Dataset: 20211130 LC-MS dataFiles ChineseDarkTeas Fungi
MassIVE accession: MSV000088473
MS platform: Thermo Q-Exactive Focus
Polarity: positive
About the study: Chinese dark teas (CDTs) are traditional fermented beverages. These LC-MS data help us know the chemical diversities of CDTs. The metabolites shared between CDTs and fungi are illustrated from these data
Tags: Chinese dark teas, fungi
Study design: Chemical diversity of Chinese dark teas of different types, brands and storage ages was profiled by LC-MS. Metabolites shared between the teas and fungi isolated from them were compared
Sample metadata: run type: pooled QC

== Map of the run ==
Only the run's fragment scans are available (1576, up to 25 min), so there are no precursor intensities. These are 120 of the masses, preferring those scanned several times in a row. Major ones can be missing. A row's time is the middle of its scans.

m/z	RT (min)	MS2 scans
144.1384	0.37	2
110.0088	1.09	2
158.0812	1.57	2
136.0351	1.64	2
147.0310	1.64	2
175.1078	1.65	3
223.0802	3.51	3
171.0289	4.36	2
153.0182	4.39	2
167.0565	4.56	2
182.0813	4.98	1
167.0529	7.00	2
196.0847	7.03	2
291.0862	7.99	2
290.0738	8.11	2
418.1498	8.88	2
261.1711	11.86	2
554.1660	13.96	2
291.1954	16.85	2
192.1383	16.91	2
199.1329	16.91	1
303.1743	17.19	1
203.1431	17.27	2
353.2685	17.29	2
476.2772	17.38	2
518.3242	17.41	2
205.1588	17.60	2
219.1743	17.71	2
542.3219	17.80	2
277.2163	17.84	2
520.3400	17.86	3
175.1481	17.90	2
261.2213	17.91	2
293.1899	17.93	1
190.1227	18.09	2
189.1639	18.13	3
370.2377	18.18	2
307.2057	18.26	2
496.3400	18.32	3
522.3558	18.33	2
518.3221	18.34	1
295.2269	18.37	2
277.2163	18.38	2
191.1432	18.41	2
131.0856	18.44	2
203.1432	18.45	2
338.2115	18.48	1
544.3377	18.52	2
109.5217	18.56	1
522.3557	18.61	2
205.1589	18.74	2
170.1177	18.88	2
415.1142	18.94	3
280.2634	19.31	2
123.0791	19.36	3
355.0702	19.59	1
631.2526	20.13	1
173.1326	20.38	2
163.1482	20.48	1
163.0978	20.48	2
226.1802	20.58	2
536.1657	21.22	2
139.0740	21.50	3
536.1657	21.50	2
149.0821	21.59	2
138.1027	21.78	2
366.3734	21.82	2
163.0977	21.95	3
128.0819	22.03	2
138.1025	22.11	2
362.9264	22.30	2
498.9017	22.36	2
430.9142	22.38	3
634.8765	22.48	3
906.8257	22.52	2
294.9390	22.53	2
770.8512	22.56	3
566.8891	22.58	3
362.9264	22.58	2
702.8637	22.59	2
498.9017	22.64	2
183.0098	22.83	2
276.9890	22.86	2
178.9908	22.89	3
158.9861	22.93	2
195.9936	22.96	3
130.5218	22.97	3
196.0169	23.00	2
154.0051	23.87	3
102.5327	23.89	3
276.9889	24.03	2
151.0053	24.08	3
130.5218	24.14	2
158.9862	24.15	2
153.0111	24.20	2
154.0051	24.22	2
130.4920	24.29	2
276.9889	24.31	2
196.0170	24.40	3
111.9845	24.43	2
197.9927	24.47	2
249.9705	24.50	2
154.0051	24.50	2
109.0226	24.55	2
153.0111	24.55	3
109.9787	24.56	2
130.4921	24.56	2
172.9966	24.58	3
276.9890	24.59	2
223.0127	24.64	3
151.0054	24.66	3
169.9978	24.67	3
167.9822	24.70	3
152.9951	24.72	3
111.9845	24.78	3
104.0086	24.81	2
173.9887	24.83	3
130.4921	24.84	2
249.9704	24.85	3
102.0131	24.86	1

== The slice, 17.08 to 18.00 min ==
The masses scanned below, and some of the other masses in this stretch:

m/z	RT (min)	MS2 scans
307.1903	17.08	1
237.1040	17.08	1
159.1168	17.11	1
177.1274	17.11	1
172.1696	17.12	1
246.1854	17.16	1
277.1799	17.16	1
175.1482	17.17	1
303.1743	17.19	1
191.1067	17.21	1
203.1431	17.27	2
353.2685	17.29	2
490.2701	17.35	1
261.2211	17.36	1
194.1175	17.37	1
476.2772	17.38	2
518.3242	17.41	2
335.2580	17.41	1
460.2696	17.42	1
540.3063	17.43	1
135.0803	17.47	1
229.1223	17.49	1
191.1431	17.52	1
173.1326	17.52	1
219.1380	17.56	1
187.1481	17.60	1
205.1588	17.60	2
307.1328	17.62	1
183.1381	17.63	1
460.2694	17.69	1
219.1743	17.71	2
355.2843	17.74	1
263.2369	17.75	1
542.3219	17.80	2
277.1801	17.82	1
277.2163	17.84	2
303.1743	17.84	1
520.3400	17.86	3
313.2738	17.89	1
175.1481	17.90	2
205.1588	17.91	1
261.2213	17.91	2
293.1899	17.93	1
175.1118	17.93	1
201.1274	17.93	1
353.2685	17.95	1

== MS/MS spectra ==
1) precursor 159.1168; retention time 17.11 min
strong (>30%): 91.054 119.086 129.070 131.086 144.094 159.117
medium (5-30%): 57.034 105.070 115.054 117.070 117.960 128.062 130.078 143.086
Ion formula C12H15+; adduct and structure open.
Peak formulas, by exact mass:
- 159.117 precursor
- 144.094 C11H12+•
- 143.086 C11H11+
- 131.086 C10H11+
- 130.078 C10H10+•
- 129.070 C10H9+
- 119.086 C9H11+
- 117.070 C9H9+
- 115.054 C9H7+
- 105.070 C8H9+
- 91.054 C7H7+

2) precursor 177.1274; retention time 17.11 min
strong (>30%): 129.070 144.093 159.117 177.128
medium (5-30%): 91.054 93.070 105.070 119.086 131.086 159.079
C12H17O+; most likely C12H16O as [M+H]+. No structure assigned.
Peak formulas, by exact mass:
- 177.128 precursor
- 159.117 C12H15+
- 144.093 C11H12+•
- 131.086 C10H11+
- 129.070 C10H9+
- 119.086 C9H11+
- 105.070 C8H9+
- 93.070 C7H9+
- 91.054 C7H7+

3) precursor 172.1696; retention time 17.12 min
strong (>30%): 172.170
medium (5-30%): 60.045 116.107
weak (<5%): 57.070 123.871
C10H22NO+; most likely C10H21NO as [M+H]+. No structure assigned.
Structure candidates for C10H21NO [M+H]+, most likely first:
- N,N-Dibutylacetamide, CCCCN(CCCC)C(C)=O: 0.12
- N,N-di(butan-2-yl)acetamide, CCC(C)N(C(C)=O)C(C)CC: 0.05
- none of these: 0.83
Peak formulas, by exact mass:
- 172.170 precursor
- 116.107 C6H14NO+
- 60.045 C2H6NO+
- 57.070 C4H9+

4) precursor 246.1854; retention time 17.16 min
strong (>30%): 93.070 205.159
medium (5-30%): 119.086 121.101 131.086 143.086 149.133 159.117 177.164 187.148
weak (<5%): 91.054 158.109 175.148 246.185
Ion formula C16H24NO+; adduct and structure open.
Peak formulas, by exact mass:
- 246.185 precursor
- 205.159 C14H21O+
- 187.148 C14H19+
- 177.164 C13H21+
- 159.117 C12H15+
- 149.133 C11H17+
- 143.086 C11H11+
- 131.086 C10H11+
- 121.101 C9H13+
- 119.086 C9H11+
- 93.070 C7H9+

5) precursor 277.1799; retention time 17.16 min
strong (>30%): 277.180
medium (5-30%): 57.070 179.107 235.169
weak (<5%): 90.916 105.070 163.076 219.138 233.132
Ion formula C17H25O3+; adduct and structure open.
Peak formulas, by exact mass:
- 277.180 precursor
- 235.169 C15H23O2+
- 219.138 C14H19O2+
- 179.107 C11H15O2+
- 163.076 C10H11O2+
- 57.070 C4H9+

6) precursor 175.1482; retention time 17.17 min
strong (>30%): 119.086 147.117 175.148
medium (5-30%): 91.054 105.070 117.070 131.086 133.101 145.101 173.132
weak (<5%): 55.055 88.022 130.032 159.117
Ion formula C13H19+; adduct and structure open.
Peak formulas, by exact mass:
- 175.148 precursor
- 147.117 C11H15+
- 145.101 C11H13+
- 133.101 C10H13+
- 131.086 C10H11+
- 119.086 C9H11+
- 117.070 C9H9+
- 105.070 C8H9+
- 91.054 C7H7+

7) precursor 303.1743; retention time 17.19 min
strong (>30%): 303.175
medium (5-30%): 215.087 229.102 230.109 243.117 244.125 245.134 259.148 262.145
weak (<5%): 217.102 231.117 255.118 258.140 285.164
Ion formula C22H23O+; adduct and structure open.
Peak formulas, by exact mass:
- 303.175 precursor
- 285.164 C22H21+
- 259.148 C20H19+
- 258.140 C20H18+•
- 255.118 C20H15+
- 244.125 C19H16+•
- 243.117 C19H15+
- 231.117 C18H15+
- 230.109 C18H14+•
- 229.102 C18H13+
- 217.102 C17H13+
- 215.087 C17H11+

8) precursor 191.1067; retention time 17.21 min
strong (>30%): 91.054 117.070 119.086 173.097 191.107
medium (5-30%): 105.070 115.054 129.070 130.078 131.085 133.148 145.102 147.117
Ion formula C12H15O2+; adduct and structure open.
Peak formulas, by exact mass:
- 191.107 precursor
- 173.097 C12H13O+
- 147.117 C11H15+
- 145.102 C11H13+
- 131.085 C10H11+
- 130.078 C10H10+•
- 129.070 C10H9+
- 119.086 C9H11+
- 117.070 C9H9+
- 115.054 C9H7+
- 105.070 C8H9+
- 91.054 C7H7+

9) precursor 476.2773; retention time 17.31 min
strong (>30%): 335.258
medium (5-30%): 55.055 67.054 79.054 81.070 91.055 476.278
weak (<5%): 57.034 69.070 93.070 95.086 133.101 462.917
Lipid: LPE 18:3 (C23H42NO7P, [M+H]+).
Peak formulas, by exact mass:
- 476.278 precursor
- 335.258 C21H35O3+
- 91.055 C7H7+
- 81.070 C6H9+
- 79.054 C6H7+
- 67.054 C5H7+
- 55.055 C4H7+

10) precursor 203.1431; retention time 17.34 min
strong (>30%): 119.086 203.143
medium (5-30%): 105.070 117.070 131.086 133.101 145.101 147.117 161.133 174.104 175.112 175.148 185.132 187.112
Ion formula C14H19O+; adduct and structure open.
Peak formulas, by exact mass:
- 203.143 precursor
- 187.112 C13H15O+
- 185.132 C14H17+
- 175.148 C13H19+
- 175.112 C12H15O+
- 174.104 C12H14O+•
- 161.133 C12H17+
- 147.117 C11H15+
- 145.101 C11H13+
- 133.101 C10H13+
- 131.086 C10H11+
- 119.086 C9H11+
- 117.070 C9H9+
- 105.070 C8H9+

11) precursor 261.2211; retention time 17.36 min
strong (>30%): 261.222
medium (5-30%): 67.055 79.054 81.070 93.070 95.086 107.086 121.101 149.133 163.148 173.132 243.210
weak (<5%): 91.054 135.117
Ion formula C18H29O+; adduct and structure open.
Peak formulas, by exact mass:
- 261.222 precursor
- 243.210 C18H27+
- 173.132 C13H17+
- 163.148 C12H19+
- 149.133 C11H17+
- 135.117 C10H15+
- 121.101 C9H13+
- 107.086 C8H11+
- 95.086 C7H11+
- 93.070 C7H9+
- 91.054 C7H7+
- 81.070 C6H9+
- 79.054 C6H7+
- 67.055 C5H7+

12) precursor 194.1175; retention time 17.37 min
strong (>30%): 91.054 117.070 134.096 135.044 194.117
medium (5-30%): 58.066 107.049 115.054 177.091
Ion formula C11H16NO2+; adduct and structure open.
Peak formulas, by exact mass:
- 194.117 precursor
- 177.091 C11H13O2+
- 135.044 C8H7O2+
- 134.096 C9H12N+
- 117.070 C9H9+
- 115.054 C9H7+
- 107.049 C7H7O+
- 91.054 C7H7+
- 58.066 C3H8N+

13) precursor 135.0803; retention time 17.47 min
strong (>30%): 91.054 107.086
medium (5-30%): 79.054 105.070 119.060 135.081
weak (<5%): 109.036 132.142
C9H11O+; most likely C9H10O as [M+H]+. No structure assigned.
Structure candidates for C9H10O [M+H]+, most likely first:
- 3,4-Dimethylbenzaldehyde, Cc1ccc(C=O)cc1C: 0.10
- 2,4-Dimethylbenzaldehyde, Cc1ccc(C=O)c(C)c1: 0.10
- none of these: 0.80
Peak formulas, by exact mass:
- 135.081 precursor
- 107.086 C8H11+
- 105.070 C8H9+
- 91.054 C7H7+
- 79.054 C6H7+

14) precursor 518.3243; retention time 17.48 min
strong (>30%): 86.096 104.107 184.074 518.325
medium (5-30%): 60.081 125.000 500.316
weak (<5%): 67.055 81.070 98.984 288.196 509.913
[M+H]+ of LPC 18:3, C26H48NO7P (rule-based lipid annotation). Double-bond position and branching are not determined.
Peak formulas, by exact mass:
- 518.325 precursor
- 184.074 C5H15NO4P+
- 125.000 C2H6O4P+
- 104.107 C5H14NO+
- 98.984 H4O4P+
- 86.096 C5H12N+
- 81.070 C6H9+
- 67.055 C5H7+
- 60.081 C3H10N+

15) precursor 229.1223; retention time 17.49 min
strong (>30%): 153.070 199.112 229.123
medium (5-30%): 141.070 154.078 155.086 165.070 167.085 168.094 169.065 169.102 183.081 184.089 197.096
Ion formula C15H17O2+; adduct and structure open.
Peak formulas, by exact mass:
- 229.123 precursor
- 199.112 C14H15O+
- 197.096 C14H13O+
- 183.081 C13H11O+
- 169.102 C13H13+
- 169.065 C12H9O+
- 168.094 C13H12+•
- 167.085 C13H11+
- 165.070 C13H9+
- 155.086 C12H11+
- 154.078 C12H10+•
- 153.070 C12H9+
- 141.070 C11H9+

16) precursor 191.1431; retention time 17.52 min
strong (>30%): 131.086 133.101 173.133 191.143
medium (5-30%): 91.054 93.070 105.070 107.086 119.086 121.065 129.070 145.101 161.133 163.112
Ion formula C13H19O+; adduct and structure open.
Peak formulas, by exact mass:
- 191.143 precursor
- 173.133 C13H17+
- 163.112 C11H15O+
- 161.133 C12H17+
- 145.101 C11H13+
- 133.101 C10H13+
- 131.086 C10H11+
- 129.070 C10H9+
- 121.065 C8H9O+
- 119.086 C9H11+
- 107.086 C8H11+
- 105.070 C8H9+
- 93.070 C7H9+
- 91.054 C7H7+

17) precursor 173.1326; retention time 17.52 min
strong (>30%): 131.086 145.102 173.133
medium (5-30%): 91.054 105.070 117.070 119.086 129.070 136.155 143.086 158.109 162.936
Ion formula C13H17+; adduct and structure open.
Peak formulas, by exact mass:
- 173.133 precursor
- 158.109 C12H14+•
- 145.102 C11H13+
- 143.086 C11H11+
- 131.086 C10H11+
- 129.070 C10H9+
- 119.086 C9H11+
- 117.070 C9H9+
- 105.070 C8H9+
- 91.054 C7H7+

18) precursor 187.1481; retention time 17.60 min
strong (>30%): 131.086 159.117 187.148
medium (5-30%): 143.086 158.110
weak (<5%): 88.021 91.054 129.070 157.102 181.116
Ion formula C14H19+; adduct and structure open.
Peak formulas, by exact mass:
- 187.148 precursor
- 159.117 C12H15+
- 158.110 C12H14+•
- 157.102 C12H13+
- 143.086 C11H11+
- 131.086 C10H11+
- 129.070 C10H9+
- 91.054 C7H7+

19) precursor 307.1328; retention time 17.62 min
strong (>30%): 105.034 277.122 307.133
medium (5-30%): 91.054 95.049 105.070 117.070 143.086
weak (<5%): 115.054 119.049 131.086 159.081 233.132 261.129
Ion formula C20H19O3+; adduct and structure open.
Peak formulas, by exact mass:
- 307.133 precursor
- 277.122 C19H17O2+
- 261.129 C19H17O+
- 159.081 C11H11O+
- 143.086 C11H11+
- 131.086 C10H11+
- 119.049 C8H7O+
- 117.070 C9H9+
- 115.054 C9H7+
- 105.070 C8H9+
- 105.034 C7H5O+
- 95.049 C6H7O+
- 91.054 C7H7+

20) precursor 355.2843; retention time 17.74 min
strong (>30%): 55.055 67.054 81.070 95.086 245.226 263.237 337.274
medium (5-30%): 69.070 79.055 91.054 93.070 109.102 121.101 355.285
[M+H]+ of C21H38O4. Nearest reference: MG 18:2; the fit is partial.
Peak formulas, by exact mass:
- 355.285 precursor
- 337.274 C21H37O3+
- 263.237 C18H31O+
- 245.226 C18H29+
- 121.101 C9H13+
- 109.102 C8H13+
- 95.086 C7H11+
- 93.070 C7H9+
- 91.054 C7H7+
- 81.070 C6H9+
- 79.055 C6H7+

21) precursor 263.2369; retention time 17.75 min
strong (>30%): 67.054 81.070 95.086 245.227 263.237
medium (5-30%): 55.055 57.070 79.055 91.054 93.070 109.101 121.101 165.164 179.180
Ion formula C18H31O+; adduct and structure open.
Peak formulas, by exact mass:
- 263.237 precursor
- 245.227 C18H29+
- 179.180 C13H23+
- 165.164 C12H21+
- 121.101 C9H13+
- 109.101 C8H13+
- 95.086 C7H11+
- 93.070 C7H9+
- 91.054 C7H7+
- 81.070 C6H9+
- 79.055 C6H7+
- 67.054 C5H7+
- 57.070 C4H9+
- 55.055 C4H7+

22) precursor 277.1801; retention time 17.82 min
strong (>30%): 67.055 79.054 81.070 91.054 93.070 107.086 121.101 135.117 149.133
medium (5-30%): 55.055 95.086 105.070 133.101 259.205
Ion formula C17H25O3+; adduct and structure open.
Peak formulas, by exact mass:
- 149.133 C11H17+
- 135.117 C10H15+
- 133.101 C10H13+
- 121.101 C9H13+
- 107.086 C8H11+
- 105.070 C8H9+
- 95.086 C7H11+
- 93.070 C7H9+
- 91.054 C7H7+
- 81.070 C6H9+
- 79.054 C6H7+
- 67.055 C5H7+
- 55.055 C4H7+

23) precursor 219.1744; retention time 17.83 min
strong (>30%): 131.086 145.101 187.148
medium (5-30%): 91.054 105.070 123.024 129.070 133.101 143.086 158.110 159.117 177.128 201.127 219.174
Ion formula C15H23O+; adduct and structure open.
Peak formulas, by exact mass:
- 219.174 precursor
- 187.148 C14H19+
- 177.128 C12H17O+
- 159.117 C12H15+
- 145.101 C11H13+
- 133.101 C10H13+
- 131.086 C10H11+
- 105.070 C8H9+
- 91.054 C7H7+

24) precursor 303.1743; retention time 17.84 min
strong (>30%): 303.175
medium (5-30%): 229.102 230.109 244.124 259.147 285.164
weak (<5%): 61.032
Ion formula C22H23O+; adduct and structure open.
Peak formulas, by exact mass:
- 303.175 precursor
- 285.164 C22H21+
- 244.124 C19H16+•
- 230.109 C18H14+•
- 229.102 C18H13+

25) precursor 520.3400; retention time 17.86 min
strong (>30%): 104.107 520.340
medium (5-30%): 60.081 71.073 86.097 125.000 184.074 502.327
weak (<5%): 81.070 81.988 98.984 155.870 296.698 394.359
LPC 18:2, C26H50NO7P, [M+H]+; lysophosphatidylcholine by its class-specific fragments.
Peak formulas, by exact mass:
- 520.340 precursor
- 184.074 C5H15NO4P+
- 125.000 C2H6O4P+
- 104.107 C5H14NO+
- 98.984 H4O4P+
- 86.097 C5H12N+
- 60.081 C3H10N+

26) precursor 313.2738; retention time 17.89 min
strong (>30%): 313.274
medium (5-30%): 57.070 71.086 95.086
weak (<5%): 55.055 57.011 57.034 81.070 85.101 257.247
Ion formula C19H37O3+; adduct and structure open. Likely class: Glycerolipids.
Peak formulas, by exact mass:
- 313.274 precursor
- 95.086 C7H11+
- 85.101 C6H13+
- 81.070 C6H9+
- 71.086 C5H11+
- 57.070 C4H9+
- 57.034 C3H5O+
- 55.055 C4H7+

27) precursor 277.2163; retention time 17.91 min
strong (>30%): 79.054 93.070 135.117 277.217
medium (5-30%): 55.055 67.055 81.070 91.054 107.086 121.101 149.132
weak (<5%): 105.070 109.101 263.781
Ion formula C18H29O2+; adduct and structure open.
Peak formulas, by exact mass:
- 277.217 precursor
- 149.132 C11H17+
- 135.117 C10H15+
- 121.101 C9H13+
- 109.101 C8H13+
- 107.086 C8H11+
- 105.070 C8H9+
- 93.070 C7H9+
- 91.054 C7H7+
- 81.070 C6H9+
- 79.054 C6H7+
- 67.055 C5H7+
- 55.055 C4H7+

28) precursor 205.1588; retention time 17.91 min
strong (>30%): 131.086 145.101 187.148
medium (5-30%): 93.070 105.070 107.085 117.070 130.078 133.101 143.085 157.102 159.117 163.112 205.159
Ion formula C14H21O+; adduct and structure open.
Structure candidates for C14H22O2 [M+H-H2O]+, most likely first:
- 1-[3-(2-hydroxy-2-methylpropyl)phenyl]-2-methylpropan-2-ol, CC(C)(O)Cc1cccc(CC(C)(C)O)c1: 0.06
- 1-[4-(2-hydroxy-2-methylpropyl)phenyl]-2-methylpropan-2-ol, CC(C)(O)Cc1ccc(CC(C)(C)O)cc1: 0.04
- 1-[4-(1-hydroxy-2-methylpropyl)phenyl]-2-methylpropan-1-ol, CC(C)C(O)c1ccc(C(O)C(C)C)cc1: 0.03
- none of these: 0.87
Peak formulas, by exact mass:
- 205.159 precursor
- 187.148 C14H19+
- 163.112 C11H15O+
- 159.117 C12H15+
- 157.102 C12H13+
- 145.101 C11H13+
- 143.085 C11H11+
- 133.101 C10H13+
- 131.086 C10H11+
- 117.070 C9H9+
- 107.085 C8H11+
- 105.070 C8H9+
- 93.070 C7H9+

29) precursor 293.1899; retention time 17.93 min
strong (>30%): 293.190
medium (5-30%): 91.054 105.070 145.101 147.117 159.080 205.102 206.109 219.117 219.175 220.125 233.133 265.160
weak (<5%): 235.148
Formula only (level 4): ion C21H25O+; adduct uncertain.
Peak formulas, by exact mass:
- 293.190 precursor
- 265.160 C19H21O+
- 235.148 C18H19+
- 233.133 C18H17+
- 220.125 C17H16+•
- 219.117 C17H15+
- 206.109 C16H14+•
- 205.102 C16H13+
- 159.080 C11H11O+
- 147.117 C11H15+
- 145.101 C11H13+
- 105.070 C8H9+
- 91.054 C7H7+

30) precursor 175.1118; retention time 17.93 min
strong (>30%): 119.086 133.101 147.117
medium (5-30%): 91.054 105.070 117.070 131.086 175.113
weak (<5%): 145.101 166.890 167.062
Ion formula C12H15O+; adduct and structure open.
Peak formulas, by exact mass:
- 175.113 precursor
- 147.117 C11H15+
- 133.101 C10H13+
- 131.086 C10H11+
- 119.086 C9H11+
- 117.070 C9H9+
- 105.070 C8H9+
- 91.054 C7H7+

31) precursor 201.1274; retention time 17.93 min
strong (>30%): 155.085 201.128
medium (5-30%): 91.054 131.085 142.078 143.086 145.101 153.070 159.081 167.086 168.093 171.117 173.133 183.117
Ion formula C14H17O+; adduct and structure open.
Peak formulas, by exact mass:
- 201.128 precursor
- 183.117 C14H15+
- 173.133 C13H17+
- 171.117 C13H15+
- 168.093 C13H12+•
- 167.086 C13H11+
- 159.081 C11H11O+
- 155.085 C12H11+
- 153.070 C12H9+
- 145.101 C11H13+
- 143.086 C11H11+
- 142.078 C11H10+•
- 131.085 C10H11+
- 91.054 C7H7+

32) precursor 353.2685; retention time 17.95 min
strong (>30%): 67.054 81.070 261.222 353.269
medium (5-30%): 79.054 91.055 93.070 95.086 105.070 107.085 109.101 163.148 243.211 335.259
Ion formula C21H37O4+; adduct and structure open. Likely class: Fatty Acyls.
Peak formulas, by exact mass:
- 353.269 precursor
- 335.259 C21H35O3+
- 261.222 C18H29O+
- 243.211 C18H27+
- 163.148 C12H19+
- 109.101 C8H13+
- 107.085 C8H11+
- 105.070 C8H9+
- 95.086 C7H11+
- 93.070 C7H9+
- 91.055 C7H7+
- 81.070 C6H9+
- 79.054 C6H7+
- 67.054 C5H7+

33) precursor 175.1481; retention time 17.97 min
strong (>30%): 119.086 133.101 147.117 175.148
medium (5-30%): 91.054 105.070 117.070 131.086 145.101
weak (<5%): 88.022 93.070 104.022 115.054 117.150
Ion formula C13H19+; adduct and structure open.
Peak formulas, by exact mass:
- 175.148 precursor
- 147.117 C11H15+
- 145.101 C11H13+
- 133.101 C10H13+
- 131.086 C10H11+
- 119.086 C9H11+
- 117.070 C9H9+
- 105.070 C8H9+
- 91.054 C7H7+

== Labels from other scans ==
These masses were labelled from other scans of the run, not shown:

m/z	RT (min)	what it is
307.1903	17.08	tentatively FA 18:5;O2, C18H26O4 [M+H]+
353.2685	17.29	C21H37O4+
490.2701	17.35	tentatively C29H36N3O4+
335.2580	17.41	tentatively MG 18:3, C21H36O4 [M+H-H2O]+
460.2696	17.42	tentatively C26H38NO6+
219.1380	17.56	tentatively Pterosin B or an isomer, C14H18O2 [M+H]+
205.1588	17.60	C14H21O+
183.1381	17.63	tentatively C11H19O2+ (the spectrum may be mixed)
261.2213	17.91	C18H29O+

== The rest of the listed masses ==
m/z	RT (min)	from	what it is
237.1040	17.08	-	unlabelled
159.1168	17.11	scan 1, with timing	probably [M+H-H2O]+ of the molecule that gives 177.1274 (C12H16O)
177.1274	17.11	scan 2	probably C12H16O [M+H]+
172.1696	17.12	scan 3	probably C10H21NO [M+H]+
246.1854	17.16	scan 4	C16H24NO+
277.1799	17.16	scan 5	C17H25O3+
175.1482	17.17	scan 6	C13H19+
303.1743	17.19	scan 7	C22H23O+
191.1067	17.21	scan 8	C12H15O2+
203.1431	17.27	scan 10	C14H19O+
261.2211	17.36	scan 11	C18H29O+
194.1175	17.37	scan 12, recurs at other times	C11H16NO2+ (perhaps background, or a peak's tail)
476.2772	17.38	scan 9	LPE 18:3, C23H42NO7P [M+H]+
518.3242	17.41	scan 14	LPC 18:3, C26H48NO7P [M+H]+
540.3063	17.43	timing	probably [M+Na]+ of the molecule that gives 518.3242 (LPC 18:3)
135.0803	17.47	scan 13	probably C9H10O [M+H]+
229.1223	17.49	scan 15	C15H17O2+
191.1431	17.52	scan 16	C13H19O+
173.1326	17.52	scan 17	C13H17+
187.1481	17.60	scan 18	C14H19+
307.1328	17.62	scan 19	C20H19O3+
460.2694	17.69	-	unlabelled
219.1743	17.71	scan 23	C15H23O+
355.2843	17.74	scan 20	tentatively MG 18:2 or an isomer, C21H38O4 [M+H]+
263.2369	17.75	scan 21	C18H31O+
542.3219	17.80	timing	probably [M+Na]+ of the molecule that gives 520.3400 (LPC 18:2)
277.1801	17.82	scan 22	C17H25O3+
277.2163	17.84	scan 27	C18H29O2+
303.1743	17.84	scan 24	C22H23O+
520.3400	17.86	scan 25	LPC 18:2, C26H50NO7P [M+H]+
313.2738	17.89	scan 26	C19H37O3+
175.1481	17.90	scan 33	C13H19+
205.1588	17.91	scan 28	C14H21O+
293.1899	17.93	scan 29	C21H25O+
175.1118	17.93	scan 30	C12H15O+
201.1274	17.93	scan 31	C14H17O+
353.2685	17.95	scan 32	C21H37O4+

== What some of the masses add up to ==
- At 17.11 min, 2 masses probably come from one molecule, C12H16O: 177.1274 [M+H]+ and 159.1168 [M+H-H2O]+.
- At 17.41 min, 2 masses probably come from one molecule, LPC 18:3 (C26H48NO7P): 518.3242 [M+H]+ and 540.3063 [M+Na]+.
- At 17.86 min, 2 masses probably come from one molecule, LPC 18:2 (C26H50NO7P): 520.3400 [M+H]+ and 542.3219 [M+Na]+.